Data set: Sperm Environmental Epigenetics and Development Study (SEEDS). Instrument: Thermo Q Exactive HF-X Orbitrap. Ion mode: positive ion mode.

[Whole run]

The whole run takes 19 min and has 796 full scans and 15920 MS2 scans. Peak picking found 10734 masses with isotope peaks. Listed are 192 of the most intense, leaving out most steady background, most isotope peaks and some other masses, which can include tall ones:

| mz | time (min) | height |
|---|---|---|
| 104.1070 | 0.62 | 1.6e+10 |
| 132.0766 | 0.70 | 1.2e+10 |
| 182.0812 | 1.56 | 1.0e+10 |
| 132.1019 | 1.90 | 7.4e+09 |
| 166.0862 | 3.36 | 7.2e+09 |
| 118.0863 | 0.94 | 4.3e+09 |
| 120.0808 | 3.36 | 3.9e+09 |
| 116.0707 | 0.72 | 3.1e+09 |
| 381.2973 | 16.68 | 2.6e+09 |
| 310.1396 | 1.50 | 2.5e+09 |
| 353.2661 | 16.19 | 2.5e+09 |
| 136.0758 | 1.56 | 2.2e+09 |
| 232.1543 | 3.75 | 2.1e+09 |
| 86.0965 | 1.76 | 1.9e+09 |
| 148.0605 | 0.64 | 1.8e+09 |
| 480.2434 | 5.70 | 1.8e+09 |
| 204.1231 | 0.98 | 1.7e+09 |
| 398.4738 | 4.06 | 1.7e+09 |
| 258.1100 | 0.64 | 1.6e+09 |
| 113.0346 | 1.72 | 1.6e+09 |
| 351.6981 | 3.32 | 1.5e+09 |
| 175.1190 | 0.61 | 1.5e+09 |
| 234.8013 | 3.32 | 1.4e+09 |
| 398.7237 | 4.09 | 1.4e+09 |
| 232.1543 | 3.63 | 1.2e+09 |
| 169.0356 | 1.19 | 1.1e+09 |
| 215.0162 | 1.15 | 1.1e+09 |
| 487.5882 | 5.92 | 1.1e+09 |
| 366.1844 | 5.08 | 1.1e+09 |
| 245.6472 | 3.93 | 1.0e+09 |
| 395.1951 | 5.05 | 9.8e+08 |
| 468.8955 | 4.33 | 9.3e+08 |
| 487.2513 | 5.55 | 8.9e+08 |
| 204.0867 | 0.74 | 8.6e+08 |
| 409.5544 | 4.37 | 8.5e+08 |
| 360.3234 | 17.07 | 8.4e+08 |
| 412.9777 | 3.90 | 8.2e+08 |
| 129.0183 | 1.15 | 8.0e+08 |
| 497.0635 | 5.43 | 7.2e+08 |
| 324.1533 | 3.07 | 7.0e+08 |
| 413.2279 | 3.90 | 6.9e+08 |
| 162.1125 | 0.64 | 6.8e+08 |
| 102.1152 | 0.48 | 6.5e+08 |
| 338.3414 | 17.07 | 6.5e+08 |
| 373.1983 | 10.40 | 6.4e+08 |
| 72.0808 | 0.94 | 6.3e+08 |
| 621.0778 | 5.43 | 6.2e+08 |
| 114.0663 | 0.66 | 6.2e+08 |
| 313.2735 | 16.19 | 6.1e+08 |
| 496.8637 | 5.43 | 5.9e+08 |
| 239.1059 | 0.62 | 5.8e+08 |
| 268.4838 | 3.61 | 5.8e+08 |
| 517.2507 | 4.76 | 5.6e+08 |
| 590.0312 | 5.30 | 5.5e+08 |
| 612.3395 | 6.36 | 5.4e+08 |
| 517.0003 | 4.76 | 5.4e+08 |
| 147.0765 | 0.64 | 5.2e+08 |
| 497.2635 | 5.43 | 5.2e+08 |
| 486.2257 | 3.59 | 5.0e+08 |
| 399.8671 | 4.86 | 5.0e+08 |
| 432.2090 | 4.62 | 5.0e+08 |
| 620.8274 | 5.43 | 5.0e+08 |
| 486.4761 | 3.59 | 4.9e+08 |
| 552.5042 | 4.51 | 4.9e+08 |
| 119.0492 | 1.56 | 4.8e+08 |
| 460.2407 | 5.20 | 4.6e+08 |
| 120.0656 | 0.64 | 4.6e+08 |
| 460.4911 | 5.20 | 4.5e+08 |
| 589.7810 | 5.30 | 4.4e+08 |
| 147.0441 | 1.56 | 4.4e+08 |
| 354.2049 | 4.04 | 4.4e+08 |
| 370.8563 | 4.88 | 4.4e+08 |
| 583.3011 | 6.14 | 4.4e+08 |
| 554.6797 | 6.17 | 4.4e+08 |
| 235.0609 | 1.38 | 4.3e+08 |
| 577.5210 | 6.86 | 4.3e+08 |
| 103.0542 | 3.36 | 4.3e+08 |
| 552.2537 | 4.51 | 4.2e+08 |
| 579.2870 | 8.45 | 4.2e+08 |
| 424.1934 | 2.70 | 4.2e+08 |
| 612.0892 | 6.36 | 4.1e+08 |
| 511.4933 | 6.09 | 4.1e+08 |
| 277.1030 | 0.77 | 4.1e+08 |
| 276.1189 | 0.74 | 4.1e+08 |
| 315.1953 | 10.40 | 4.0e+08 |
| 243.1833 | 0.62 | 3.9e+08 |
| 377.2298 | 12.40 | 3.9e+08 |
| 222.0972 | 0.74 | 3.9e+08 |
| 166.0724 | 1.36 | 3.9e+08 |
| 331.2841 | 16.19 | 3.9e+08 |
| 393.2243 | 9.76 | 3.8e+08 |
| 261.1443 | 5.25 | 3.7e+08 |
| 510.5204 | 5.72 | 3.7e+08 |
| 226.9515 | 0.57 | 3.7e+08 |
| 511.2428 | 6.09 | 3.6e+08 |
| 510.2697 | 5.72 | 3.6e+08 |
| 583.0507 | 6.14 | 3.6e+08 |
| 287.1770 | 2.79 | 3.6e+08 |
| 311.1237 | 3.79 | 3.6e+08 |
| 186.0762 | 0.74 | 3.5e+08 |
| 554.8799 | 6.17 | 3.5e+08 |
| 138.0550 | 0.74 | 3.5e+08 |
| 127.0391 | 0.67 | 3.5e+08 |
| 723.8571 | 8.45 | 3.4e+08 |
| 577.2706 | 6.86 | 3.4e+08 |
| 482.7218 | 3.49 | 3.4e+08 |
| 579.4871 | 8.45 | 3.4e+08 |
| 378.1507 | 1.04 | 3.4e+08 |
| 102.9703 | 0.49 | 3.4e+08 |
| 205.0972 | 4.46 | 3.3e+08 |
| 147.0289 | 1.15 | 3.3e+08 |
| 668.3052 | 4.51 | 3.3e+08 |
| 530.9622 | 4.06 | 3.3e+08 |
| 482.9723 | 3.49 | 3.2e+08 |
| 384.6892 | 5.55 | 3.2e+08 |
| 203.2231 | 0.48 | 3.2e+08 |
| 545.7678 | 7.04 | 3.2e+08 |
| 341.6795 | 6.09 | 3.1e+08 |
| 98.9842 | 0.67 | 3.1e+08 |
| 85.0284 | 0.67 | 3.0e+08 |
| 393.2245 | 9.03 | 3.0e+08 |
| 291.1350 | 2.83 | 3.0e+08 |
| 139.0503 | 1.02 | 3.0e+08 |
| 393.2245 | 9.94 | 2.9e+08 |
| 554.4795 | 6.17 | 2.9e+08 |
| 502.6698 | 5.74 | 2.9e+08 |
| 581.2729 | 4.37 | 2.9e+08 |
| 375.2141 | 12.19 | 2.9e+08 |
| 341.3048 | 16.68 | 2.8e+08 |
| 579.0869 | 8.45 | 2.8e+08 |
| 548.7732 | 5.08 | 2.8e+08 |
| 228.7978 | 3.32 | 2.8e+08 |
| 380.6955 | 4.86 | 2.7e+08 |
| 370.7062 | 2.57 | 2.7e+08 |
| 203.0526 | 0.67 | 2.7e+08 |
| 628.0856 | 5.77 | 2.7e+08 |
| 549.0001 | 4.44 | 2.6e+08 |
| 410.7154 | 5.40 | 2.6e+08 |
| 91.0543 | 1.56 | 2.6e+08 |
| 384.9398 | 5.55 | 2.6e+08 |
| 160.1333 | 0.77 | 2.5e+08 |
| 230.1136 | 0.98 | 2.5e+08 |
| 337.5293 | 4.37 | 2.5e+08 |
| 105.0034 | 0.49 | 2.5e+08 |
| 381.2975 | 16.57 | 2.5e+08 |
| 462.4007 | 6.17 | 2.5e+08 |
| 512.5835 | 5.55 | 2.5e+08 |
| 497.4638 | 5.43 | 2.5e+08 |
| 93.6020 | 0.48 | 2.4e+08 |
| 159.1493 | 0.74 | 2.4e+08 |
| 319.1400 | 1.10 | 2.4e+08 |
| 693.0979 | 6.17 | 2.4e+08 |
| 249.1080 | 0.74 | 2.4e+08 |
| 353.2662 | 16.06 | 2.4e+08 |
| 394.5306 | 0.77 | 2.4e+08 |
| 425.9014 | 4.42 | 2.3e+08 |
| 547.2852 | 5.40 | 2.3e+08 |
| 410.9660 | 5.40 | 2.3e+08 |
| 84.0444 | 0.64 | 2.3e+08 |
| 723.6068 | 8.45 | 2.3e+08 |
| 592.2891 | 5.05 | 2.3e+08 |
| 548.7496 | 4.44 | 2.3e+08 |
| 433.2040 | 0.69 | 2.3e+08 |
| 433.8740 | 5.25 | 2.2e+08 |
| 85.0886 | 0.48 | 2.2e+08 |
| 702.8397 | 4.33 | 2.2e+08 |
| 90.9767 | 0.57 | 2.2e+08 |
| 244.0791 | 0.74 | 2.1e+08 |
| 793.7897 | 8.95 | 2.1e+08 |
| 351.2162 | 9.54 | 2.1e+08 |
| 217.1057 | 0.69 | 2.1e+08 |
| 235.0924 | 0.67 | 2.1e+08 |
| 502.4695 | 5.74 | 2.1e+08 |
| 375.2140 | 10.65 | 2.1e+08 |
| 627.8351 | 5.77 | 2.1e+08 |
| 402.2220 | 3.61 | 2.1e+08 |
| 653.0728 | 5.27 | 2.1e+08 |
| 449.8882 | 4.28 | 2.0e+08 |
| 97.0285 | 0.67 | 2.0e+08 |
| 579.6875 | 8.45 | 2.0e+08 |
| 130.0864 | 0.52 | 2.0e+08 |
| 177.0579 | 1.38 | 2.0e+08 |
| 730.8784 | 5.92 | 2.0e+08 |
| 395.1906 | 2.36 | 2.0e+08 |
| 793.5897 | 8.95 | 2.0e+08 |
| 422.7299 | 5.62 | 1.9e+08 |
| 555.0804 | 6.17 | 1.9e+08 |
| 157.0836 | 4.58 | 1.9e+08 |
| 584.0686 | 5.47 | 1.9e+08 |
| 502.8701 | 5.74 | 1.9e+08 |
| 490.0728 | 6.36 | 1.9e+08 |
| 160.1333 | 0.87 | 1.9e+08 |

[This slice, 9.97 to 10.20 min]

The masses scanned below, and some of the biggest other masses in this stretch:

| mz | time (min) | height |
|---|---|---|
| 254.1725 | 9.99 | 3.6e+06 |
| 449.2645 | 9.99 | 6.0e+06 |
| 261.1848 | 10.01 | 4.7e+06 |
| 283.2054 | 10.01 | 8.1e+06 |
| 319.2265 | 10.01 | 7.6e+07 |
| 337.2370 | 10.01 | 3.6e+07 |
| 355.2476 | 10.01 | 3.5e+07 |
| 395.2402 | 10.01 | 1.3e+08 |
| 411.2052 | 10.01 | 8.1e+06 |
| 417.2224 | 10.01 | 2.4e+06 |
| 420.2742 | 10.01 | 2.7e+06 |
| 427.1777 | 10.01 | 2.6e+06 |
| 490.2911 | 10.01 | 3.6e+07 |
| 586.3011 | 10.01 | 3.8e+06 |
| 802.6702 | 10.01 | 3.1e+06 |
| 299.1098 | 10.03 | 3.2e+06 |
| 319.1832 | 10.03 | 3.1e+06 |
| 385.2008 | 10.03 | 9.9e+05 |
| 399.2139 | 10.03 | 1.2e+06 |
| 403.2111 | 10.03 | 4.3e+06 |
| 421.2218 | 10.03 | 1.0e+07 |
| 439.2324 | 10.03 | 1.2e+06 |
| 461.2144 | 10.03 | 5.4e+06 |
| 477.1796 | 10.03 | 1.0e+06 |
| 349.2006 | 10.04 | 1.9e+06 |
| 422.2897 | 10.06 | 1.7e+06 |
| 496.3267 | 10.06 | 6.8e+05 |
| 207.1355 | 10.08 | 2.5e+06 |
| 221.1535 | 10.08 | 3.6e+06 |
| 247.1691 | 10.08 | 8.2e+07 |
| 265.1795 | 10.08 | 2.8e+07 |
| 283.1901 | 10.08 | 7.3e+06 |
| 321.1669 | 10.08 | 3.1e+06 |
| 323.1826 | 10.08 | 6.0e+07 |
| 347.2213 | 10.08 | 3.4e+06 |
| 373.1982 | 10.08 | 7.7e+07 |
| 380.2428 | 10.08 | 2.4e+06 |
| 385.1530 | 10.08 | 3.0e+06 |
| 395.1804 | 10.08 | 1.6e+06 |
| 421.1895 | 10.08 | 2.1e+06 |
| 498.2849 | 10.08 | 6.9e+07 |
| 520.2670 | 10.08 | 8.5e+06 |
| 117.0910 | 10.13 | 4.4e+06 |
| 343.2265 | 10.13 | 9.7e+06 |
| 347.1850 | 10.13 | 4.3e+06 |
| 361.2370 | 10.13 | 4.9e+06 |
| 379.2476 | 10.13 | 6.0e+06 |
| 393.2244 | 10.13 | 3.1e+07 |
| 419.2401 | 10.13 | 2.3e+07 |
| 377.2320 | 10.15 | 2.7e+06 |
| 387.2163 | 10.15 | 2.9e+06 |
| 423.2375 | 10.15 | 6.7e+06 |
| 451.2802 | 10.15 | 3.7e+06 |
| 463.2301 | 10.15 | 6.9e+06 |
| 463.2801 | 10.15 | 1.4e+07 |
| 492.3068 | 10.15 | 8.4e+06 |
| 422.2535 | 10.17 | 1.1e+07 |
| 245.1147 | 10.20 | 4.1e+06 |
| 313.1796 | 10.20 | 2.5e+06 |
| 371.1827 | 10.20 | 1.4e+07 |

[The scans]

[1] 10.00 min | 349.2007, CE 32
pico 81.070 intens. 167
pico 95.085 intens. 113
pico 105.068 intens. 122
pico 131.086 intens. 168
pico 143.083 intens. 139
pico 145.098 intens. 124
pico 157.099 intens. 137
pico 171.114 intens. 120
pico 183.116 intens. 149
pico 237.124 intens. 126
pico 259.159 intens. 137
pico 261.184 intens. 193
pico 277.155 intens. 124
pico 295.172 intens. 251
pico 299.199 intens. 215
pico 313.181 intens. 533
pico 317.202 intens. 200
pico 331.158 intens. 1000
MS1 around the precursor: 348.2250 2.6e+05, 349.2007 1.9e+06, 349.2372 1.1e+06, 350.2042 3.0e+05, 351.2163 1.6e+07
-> The ion is C20H29O5+. This scan alone may not settle the call.

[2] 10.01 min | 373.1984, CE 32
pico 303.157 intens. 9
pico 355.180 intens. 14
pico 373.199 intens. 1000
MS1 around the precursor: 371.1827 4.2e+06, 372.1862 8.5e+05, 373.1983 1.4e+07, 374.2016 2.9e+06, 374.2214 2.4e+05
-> Tentative composition C20H30NaO5+. This scan alone may not settle the call.

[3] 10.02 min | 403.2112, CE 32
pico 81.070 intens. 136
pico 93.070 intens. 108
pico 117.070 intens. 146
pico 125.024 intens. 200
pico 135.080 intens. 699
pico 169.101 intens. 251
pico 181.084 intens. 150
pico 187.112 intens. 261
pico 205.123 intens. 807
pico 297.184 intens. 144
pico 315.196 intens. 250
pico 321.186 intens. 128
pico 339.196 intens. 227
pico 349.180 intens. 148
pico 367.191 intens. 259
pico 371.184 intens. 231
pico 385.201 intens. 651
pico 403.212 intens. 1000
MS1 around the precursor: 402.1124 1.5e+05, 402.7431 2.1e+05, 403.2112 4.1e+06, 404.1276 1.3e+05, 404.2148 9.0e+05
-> The ion is C23H31O6+. Estimated probability 0.96.
Assigned peaks: m/z 81.070 C6H9+; m/z 93.070 C7H9+; m/z 117.070 C9H9+; m/z 125.024 C6H5O3+; m/z 135.080 C9H11O+; m/z 169.101 C13H13+; m/z 187.112 C13H15O+; m/z 205.123 C13H17O2+; m/z 297.184 C20H25O2+; m/z 315.196 C20H27O3+ (loss of C3H4O3); m/z 321.186 C22H25O2+; m/z 339.196 C22H27O3+ (loss of CH2O2 + H2O); m/z 349.180 C23H25O3+ (loss of 3 H2O); m/z 367.191 C23H27O4+ (loss of 2 H2O); m/z 385.201 C23H29O5+ (loss of H2O); m/z 403.212 C23H31O6+ precursor

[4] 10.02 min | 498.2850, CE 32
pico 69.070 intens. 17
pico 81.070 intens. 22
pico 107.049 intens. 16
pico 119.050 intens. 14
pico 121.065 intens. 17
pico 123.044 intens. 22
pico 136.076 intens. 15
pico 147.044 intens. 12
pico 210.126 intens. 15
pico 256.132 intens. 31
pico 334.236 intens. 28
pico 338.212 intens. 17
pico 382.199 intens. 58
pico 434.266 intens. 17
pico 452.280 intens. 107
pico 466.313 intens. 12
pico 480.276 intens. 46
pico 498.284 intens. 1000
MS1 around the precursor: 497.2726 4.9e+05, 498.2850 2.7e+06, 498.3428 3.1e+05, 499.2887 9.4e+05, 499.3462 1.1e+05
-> The ion is C29H40NO6+. Estimated probability 0.99.
Assigned peaks: m/z 69.070 C5H9+; m/z 81.070 C6H9+; m/z 107.049 C7H7O+; m/z 119.050 C8H7O+; m/z 121.065 C8H9O+; m/z 123.044 C7H7O2+; m/z 136.076 C8H10NO+; m/z 147.044 C9H7O2+; m/z 338.212 C22H28NO2+; m/z 434.266 C25H38O6+•; m/z 452.280 C28H38NO4+ (loss of CH2O2); m/z 480.276 C29H38NO5+ (loss of H2O); m/z 498.284 C29H40NO6+ precursor

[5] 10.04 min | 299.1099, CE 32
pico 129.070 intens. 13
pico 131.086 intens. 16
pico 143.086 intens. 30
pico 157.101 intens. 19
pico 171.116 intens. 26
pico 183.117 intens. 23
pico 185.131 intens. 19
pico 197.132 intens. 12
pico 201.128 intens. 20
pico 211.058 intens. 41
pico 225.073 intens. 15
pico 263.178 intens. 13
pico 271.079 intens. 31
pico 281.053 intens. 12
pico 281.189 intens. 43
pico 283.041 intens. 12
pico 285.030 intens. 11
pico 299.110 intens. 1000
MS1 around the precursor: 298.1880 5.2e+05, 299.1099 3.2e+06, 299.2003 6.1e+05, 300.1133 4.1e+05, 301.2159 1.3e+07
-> The ion is C12H20NaO7+. This scan alone may not settle the call.

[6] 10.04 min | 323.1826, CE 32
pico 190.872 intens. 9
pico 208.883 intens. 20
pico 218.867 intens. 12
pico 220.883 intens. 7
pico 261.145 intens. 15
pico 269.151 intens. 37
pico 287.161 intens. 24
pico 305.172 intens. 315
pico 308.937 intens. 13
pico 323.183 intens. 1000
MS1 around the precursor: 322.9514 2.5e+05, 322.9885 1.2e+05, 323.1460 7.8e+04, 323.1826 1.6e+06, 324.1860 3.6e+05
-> Tentative composition C16H28NaO5+. Estimated probability 0.66.
Candidates for C16H28O5 [M+Na]+, with the chance of each: Tetranor-PGF1alpha, CCCCCC(O)C=CC1C(O)CC(O)C1CCC(=O)O: 38%; other: 62%
Assigned peaks: m/z 305.172 C16H26NaO4+ (loss of H2O); m/z 323.183 C16H28NaO5+ precursor

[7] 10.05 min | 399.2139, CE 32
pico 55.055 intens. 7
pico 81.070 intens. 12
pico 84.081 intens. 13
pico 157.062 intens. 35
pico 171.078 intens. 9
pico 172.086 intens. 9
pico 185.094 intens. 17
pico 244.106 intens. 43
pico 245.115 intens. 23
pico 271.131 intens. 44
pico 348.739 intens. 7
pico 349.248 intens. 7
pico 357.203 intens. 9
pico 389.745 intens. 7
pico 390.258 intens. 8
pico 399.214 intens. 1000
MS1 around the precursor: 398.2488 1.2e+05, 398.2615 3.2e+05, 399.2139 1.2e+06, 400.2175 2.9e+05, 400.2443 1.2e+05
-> Mass differences fit C2H2O to 357.203. Fragments with one fitting formula: 84.081 C5H10N+, 81.070 C6H9+, 55.055 C4H7+. Commonly read as 84.081 (lysine or pipecolate immonium), though other structures fit.

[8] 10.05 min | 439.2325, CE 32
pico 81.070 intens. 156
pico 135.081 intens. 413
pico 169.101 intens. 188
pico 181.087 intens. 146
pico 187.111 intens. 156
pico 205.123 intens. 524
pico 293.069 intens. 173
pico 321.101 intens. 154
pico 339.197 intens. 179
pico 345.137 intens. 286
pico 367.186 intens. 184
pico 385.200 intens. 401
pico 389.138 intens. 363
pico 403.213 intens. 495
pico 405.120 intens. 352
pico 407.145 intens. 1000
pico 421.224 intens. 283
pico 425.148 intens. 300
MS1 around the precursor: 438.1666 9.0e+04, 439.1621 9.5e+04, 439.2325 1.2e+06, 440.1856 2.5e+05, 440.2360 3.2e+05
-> Mass differences fit 2 H2O to 403.213. Fragments with one fitting formula: 169.101 C13H13+, 135.081 C9H11O+, 81.070 C6H9+.

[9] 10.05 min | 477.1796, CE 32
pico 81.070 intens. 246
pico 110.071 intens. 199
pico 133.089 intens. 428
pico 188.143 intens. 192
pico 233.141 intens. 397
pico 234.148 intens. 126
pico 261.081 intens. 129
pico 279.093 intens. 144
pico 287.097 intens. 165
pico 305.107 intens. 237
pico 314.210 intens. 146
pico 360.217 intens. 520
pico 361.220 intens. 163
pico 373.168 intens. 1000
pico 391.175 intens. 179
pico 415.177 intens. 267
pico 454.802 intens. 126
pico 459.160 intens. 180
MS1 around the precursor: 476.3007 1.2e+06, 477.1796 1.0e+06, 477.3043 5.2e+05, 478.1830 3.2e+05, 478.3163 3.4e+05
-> Candidate ion formulas, none certain: C18H35N2NaO7PS+ 0.08. Fragments with one fitting formula: 110.071 C5H8N3+, 81.070 C6H9+. Commonly read as 110.071 (histidine immonium), though other structures fit.

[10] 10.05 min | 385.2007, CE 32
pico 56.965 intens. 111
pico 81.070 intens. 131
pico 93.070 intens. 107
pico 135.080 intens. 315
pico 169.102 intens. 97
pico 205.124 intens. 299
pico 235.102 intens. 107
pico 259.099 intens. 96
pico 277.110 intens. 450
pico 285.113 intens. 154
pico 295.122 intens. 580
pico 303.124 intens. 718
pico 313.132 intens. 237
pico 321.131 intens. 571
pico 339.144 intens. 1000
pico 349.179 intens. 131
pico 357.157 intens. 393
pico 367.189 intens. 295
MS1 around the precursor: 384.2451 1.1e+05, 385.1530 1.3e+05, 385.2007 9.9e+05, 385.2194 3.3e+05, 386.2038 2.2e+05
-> Appears at about the same time as scan 3, whose fragments include this mass, so it may be a piece formed before the scan. From this scan alone: The ion is C23H29O5+. This scan alone may not settle the call.

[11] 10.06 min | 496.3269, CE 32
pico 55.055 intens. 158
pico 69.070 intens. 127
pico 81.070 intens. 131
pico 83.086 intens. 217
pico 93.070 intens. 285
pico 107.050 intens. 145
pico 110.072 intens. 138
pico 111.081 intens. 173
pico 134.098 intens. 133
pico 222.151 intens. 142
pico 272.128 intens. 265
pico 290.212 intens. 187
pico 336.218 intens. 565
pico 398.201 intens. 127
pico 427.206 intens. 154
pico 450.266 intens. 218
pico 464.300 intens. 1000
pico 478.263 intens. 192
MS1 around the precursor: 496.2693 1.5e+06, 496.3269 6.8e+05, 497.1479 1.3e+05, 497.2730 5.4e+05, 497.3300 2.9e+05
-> C27H46NO7+; most likely C27H45NO7 as [M+H]+. No structure assigned. Estimated probability 0.79. The spectrum may be mixed.
Assigned peaks: m/z 55.055 C4H7+; m/z 69.070 C5H9+; m/z 81.070 C6H9+; m/z 83.086 C6H11+; m/z 93.070 C7H9+; m/z 107.050 C7H7O+; m/z 111.081 C7H11O+; m/z 272.128 C16H18NO3+; m/z 290.212 C18H28NO2+; m/z 336.218 C19H30NO4+; m/z 464.300 C26H42NO6+ (loss of CH4O)

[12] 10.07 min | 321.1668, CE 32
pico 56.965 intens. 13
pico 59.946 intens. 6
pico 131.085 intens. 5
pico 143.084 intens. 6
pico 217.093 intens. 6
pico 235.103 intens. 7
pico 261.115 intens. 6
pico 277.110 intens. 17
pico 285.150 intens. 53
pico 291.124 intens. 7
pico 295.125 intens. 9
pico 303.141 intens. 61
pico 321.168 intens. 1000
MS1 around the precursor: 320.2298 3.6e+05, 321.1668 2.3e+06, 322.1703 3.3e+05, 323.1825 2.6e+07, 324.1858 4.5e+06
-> Tentative composition C16H26NaO5+. This scan alone may not settle the call.

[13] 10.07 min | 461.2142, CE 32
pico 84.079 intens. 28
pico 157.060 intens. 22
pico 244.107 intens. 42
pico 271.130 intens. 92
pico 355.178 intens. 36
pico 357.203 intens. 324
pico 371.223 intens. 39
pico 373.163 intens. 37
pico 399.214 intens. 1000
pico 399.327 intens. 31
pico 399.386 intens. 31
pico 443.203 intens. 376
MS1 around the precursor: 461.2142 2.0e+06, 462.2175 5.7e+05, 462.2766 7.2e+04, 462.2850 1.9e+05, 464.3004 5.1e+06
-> C23H34NaO8+; most likely C23H34O8 as [M+Na]+. No structure assigned. Estimated probability 0.76.
Assigned peaks: m/z 271.130 C15H20NaO3+; m/z 357.203 C20H30NaO4+; m/z 399.214 C22H32NaO5+ (loss of CH2O3)

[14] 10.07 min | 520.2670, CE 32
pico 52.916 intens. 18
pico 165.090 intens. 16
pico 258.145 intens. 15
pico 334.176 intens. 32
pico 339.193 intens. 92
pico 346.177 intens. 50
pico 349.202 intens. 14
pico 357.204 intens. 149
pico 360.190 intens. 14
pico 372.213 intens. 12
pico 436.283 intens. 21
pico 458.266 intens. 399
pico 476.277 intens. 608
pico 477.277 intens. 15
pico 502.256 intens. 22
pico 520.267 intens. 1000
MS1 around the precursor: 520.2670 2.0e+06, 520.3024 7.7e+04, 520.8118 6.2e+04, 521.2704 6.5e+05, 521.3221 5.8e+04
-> C29H39NNaO6+; most likely C29H39NO6 as [M+Na]+. No structure assigned. Estimated probability 0.85.
Assigned peaks: m/z 339.193 C20H28NaO3+; m/z 346.177 C21H25NNaO2+; m/z 357.204 C20H30NaO4+; m/z 458.266 C28H37NNaO3+ (loss of CH2O3); m/z 476.277 C28H39NNaO4+ (loss of CO2); m/z 520.267 C29H39NNaO6+ precursor

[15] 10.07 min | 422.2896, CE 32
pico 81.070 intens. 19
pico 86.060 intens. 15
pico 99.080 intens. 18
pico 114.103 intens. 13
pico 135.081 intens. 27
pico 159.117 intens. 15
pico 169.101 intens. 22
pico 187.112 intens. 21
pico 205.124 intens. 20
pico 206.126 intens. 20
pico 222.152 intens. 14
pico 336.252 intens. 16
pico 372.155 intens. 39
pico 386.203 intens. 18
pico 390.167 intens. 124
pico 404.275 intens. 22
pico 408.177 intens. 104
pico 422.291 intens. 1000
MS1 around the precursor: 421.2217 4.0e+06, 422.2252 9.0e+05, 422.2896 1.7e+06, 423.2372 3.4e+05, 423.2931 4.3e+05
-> Tentative composition C24H40NO5+. This scan alone may not settle the call.

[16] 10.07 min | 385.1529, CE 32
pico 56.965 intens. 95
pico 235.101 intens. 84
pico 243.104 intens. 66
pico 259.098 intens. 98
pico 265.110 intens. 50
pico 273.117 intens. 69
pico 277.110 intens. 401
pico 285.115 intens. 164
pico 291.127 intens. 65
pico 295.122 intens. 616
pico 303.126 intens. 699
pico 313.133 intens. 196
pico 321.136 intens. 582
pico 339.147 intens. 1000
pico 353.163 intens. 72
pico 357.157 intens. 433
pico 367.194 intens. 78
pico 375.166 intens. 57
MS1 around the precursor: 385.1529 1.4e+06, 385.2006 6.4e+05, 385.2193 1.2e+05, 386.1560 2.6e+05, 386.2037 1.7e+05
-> Candidate ion formulas, none certain: C15H29O9S+ 0.37. Mass differences fit CO to 357.157, CH2O2 to 339.147, CH2O2 + H2O to 321.136.

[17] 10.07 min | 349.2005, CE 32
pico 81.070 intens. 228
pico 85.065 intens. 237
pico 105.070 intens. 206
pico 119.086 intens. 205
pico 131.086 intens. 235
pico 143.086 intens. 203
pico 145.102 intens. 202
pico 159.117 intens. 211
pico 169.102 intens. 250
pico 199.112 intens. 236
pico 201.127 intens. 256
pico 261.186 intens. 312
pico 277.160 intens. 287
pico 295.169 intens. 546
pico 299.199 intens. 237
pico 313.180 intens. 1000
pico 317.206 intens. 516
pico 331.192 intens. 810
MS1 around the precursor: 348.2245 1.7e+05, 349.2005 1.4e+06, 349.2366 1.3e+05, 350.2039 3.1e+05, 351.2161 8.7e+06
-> The ion is C20H29O5+. Estimated probability 1.00.
Assigned peaks: m/z 81.070 C6H9+; m/z 85.065 C5H9O+; m/z 105.070 C8H9+; m/z 119.086 C9H11+; m/z 131.086 C10H11+; m/z 143.086 C11H11+; m/z 145.102 C11H13+; m/z 159.117 C12H15+; m/z 169.102 C13H13+; m/z 199.112 C14H15O+; m/z 201.127 C14H17O+; m/z 277.160 C20H21O+; m/z 295.169 C20H23O2+ (loss of 3 H2O); m/z 313.180 C20H25O3+ (loss of 2 H2O); m/z 331.192 C20H27O4+ (loss of H2O)

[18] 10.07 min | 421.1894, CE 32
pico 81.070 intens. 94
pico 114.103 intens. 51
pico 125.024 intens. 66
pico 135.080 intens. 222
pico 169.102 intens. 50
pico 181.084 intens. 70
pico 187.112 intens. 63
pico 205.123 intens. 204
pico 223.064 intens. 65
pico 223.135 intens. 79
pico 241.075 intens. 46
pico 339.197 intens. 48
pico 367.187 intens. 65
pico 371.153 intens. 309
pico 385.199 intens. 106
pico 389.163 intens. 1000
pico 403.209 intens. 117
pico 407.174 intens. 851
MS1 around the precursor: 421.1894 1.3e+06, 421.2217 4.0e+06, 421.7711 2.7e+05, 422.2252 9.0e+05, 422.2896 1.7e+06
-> Mass differences fit CH4O to 389.163. Fragments with one fitting formula: 169.102 C13H13+, 135.080 C9H11O+, 125.024 C6H5O3+, 114.103 C5H12N3+, 81.070 C6H9+. The spectrum may be mixed.

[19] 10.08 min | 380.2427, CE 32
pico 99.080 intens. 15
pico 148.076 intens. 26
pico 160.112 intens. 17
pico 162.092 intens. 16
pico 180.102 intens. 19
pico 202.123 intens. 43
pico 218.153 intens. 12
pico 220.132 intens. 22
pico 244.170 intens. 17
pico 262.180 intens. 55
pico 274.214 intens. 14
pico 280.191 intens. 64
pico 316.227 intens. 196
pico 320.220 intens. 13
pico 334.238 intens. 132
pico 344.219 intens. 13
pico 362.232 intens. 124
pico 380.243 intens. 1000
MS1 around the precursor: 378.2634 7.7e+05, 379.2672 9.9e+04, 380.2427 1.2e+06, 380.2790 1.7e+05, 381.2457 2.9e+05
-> The ion is C21H34NO5+. Estimated probability 0.99.
Assigned peaks: m/z 99.080 C6H11O+; m/z 148.076 C9H10NO+; m/z 160.112 C11H14N+; m/z 162.092 C10H12NO+; m/z 180.102 C10H14NO2+; m/z 202.123 C13H16NO+; m/z 218.153 C14H20NO+; m/z 244.170 C16H22NO+; m/z 262.180 C16H24NO2+; m/z 280.191 C16H26NO3+; m/z 316.227 C20H30NO2+ (loss of CH2O2 + H2O); m/z 334.238 C20H32NO3+ (loss of CH2O2); m/z 362.232 C21H32NO4+ (loss of H2O); m/z 380.243 C21H34NO5+ precursor

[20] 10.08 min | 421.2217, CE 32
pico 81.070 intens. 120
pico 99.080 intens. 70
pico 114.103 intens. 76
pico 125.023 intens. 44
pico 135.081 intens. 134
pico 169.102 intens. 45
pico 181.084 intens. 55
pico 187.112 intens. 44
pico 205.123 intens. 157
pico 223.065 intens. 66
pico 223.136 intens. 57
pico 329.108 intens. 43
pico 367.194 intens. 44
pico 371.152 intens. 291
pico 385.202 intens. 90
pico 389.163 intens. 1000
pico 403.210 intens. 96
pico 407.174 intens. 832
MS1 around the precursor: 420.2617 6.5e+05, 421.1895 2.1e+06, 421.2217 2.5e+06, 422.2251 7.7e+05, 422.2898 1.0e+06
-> Tentative composition C23H33O7+. This ion alone may not settle the call. Some main peaks are unassigned, so the spectrum may be mixed. The spectrum may be mixed.

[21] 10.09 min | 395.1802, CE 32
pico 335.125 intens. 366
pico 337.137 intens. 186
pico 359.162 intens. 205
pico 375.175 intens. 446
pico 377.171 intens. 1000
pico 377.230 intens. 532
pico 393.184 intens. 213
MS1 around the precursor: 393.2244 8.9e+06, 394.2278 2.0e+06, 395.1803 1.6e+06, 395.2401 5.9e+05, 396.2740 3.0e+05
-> Mass differences fit H2O to 377.171, HF to 375.175.

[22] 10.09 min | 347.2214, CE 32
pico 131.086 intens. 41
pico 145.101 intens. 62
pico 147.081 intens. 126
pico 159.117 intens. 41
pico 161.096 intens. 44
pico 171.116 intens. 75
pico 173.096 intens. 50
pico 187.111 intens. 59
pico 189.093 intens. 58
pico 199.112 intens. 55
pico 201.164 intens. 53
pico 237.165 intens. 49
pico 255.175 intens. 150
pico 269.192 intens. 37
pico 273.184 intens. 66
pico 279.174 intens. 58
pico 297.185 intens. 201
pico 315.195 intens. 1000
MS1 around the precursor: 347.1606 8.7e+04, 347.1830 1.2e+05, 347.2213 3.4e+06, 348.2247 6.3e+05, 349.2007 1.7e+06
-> The ion is C21H31O4+. Estimated probability 1.00.
Assigned peaks: m/z 131.086 C10H11+; m/z 145.101 C11H13+; m/z 147.081 C10H11O+; m/z 159.117 C12H15+; m/z 161.096 C11H13O+; m/z 173.096 C12H13O+; m/z 187.111 C13H15O+; m/z 199.112 C14H15O+; m/z 201.164 C15H21+; m/z 255.175 C18H23O+ (loss of C3H8O3); m/z 279.174 C20H23O+; m/z 297.185 C20H25O2+; m/z 315.195 C20H27O3+ (loss of CH4O)

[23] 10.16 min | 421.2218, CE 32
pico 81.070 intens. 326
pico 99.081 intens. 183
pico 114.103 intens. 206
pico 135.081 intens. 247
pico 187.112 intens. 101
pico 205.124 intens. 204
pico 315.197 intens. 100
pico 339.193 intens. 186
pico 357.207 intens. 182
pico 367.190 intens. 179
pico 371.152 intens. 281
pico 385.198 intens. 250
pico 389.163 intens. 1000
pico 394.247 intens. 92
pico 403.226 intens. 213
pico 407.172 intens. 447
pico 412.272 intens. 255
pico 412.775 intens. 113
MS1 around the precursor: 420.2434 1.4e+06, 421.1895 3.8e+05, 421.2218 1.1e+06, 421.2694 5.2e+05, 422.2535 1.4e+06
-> The ion is C23H33O7+. This scan alone may not settle the call. The spectrum may be mixed.

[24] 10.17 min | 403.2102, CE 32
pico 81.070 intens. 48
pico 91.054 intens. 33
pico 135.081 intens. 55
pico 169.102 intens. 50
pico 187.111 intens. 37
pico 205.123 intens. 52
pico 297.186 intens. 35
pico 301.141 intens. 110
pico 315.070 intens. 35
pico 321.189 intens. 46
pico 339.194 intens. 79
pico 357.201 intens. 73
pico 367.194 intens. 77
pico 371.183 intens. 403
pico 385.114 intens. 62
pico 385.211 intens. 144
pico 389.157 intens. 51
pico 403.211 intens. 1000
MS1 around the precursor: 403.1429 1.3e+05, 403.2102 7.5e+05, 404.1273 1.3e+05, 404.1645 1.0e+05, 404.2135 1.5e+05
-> The ion is C23H31O6+. This scan alone may not settle the call.

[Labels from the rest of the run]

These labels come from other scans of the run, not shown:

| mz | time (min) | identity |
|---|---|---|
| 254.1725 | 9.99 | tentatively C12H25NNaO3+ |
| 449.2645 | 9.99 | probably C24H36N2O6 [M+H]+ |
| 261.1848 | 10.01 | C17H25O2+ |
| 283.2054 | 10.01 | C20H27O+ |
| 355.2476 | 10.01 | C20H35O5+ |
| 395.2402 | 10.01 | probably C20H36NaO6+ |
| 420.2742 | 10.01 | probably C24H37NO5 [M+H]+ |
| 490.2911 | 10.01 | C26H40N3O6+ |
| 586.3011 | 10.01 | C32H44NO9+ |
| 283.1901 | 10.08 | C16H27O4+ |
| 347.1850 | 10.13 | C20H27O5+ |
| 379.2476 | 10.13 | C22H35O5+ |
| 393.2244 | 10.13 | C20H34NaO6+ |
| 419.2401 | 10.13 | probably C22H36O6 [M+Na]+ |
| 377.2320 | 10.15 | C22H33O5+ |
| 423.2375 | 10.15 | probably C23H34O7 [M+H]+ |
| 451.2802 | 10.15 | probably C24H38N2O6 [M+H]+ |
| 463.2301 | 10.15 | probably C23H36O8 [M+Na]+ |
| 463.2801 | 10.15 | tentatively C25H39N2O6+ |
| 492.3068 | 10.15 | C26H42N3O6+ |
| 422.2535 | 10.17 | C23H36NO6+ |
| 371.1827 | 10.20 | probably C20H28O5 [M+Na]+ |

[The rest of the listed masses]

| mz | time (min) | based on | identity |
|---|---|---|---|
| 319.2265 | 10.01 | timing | probably [M+H-2H2O]+ of the molecule that gives 355.2476 (C20H34O5) |
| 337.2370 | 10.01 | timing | probably [M+H-H2O]+ of the molecule that gives 355.2476 (C20H34O5) |
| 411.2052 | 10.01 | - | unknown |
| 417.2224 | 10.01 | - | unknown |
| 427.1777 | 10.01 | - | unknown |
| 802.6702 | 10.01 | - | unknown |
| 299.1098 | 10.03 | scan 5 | probably C12H20NaO7+ |
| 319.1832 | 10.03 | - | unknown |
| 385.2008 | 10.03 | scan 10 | probably C23H29O5+ |
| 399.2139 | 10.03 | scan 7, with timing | probably an in-source fragment of the molecule that gives 461.2144 (C23H34O8) |
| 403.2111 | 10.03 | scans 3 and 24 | C23H31O6+ |
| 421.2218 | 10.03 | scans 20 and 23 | tentatively C23H33O7+ (the spectrum may be mixed) |
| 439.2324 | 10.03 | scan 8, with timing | probably [M+H]+ of the molecule that gives 461.2144 (C23H34O8) |
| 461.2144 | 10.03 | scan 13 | probably C23H34O8 [M+Na]+ |
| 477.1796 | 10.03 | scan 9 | unknown |
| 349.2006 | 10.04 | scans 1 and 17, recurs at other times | probably C20H29O5+ (perhaps background, or a peak's tail) |
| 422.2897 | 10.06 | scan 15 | tentatively C24H40NO5+ |
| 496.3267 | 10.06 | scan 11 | probably C27H45NO7 [M+H]+ (the spectrum may be mixed) |
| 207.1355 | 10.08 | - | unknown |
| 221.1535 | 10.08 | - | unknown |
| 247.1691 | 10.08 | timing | probably [M+H-2H2O]+ of the molecule that gives 283.1901 (C16H26O4) |
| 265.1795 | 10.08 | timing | probably [M+H-H2O]+ of the molecule that gives 283.1901 (C16H26O4) |
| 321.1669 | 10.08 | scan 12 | tentatively C16H26NaO5+ |
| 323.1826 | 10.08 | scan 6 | tentatively C16H28NaO5+ |
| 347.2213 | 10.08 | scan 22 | C21H31O4+ |
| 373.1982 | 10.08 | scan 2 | tentatively C20H30NaO5+ |
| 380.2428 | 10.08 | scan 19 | C21H34NO5+ |
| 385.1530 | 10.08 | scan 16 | unknown |
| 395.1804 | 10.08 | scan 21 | unknown |
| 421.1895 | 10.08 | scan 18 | unknown |
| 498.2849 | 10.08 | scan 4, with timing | probably [M+H]+ of the molecule that gives 520.2670 (C29H39NO6) |
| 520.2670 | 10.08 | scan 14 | probably C29H39NO6 [M+Na]+ |
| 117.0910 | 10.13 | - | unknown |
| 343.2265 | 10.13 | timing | probably [M+H-2H2O]+ of the molecule that gives 379.2476 (C22H34O5) |
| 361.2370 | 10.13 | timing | probably [M+H-H2O]+ of the molecule that gives 379.2476 (C22H34O5) |
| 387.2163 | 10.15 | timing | probably [M+H-2H2O]+ of the molecule that gives 423.2375 (C23H34O7) |
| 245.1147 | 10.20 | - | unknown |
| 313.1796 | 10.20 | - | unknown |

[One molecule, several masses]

- At 10.01 min, 3 masses probably come from one molecule, C20H34O5: 355.2476 [M+H]+, 337.2370 [M+H-H2O]+ and 319.2265 [M+H-2H2O]+.
- At 10.03 min, 3 masses probably come from one molecule, C23H34O8: 461.2144 [M+Na]+, 439.2324 [M+H]+ and 399.2139 fragment.
- At 10.08 min, 2 masses probably come from one molecule, C29H39NO6: 520.2670 [M+Na]+ and 498.2849 [M+H]+.
- At 10.08 min, 3 masses probably come from one molecule, C16H26O4: 283.1901 [M+H]+, 265.1795 [M+H-H2O]+ and 247.1691 [M+H-2H2O]+.
- At 10.13 min, 3 masses probably come from one molecule, C22H34O5: 379.2476 [M+H]+, 361.2370 [M+H-H2O]+ and 343.2265 [M+H-2H2O]+.
- At 10.15 min, 2 masses probably come from one molecule, C23H34O7: 423.2375 [M+H]+ and 387.2163 [M+H-2H2O]+.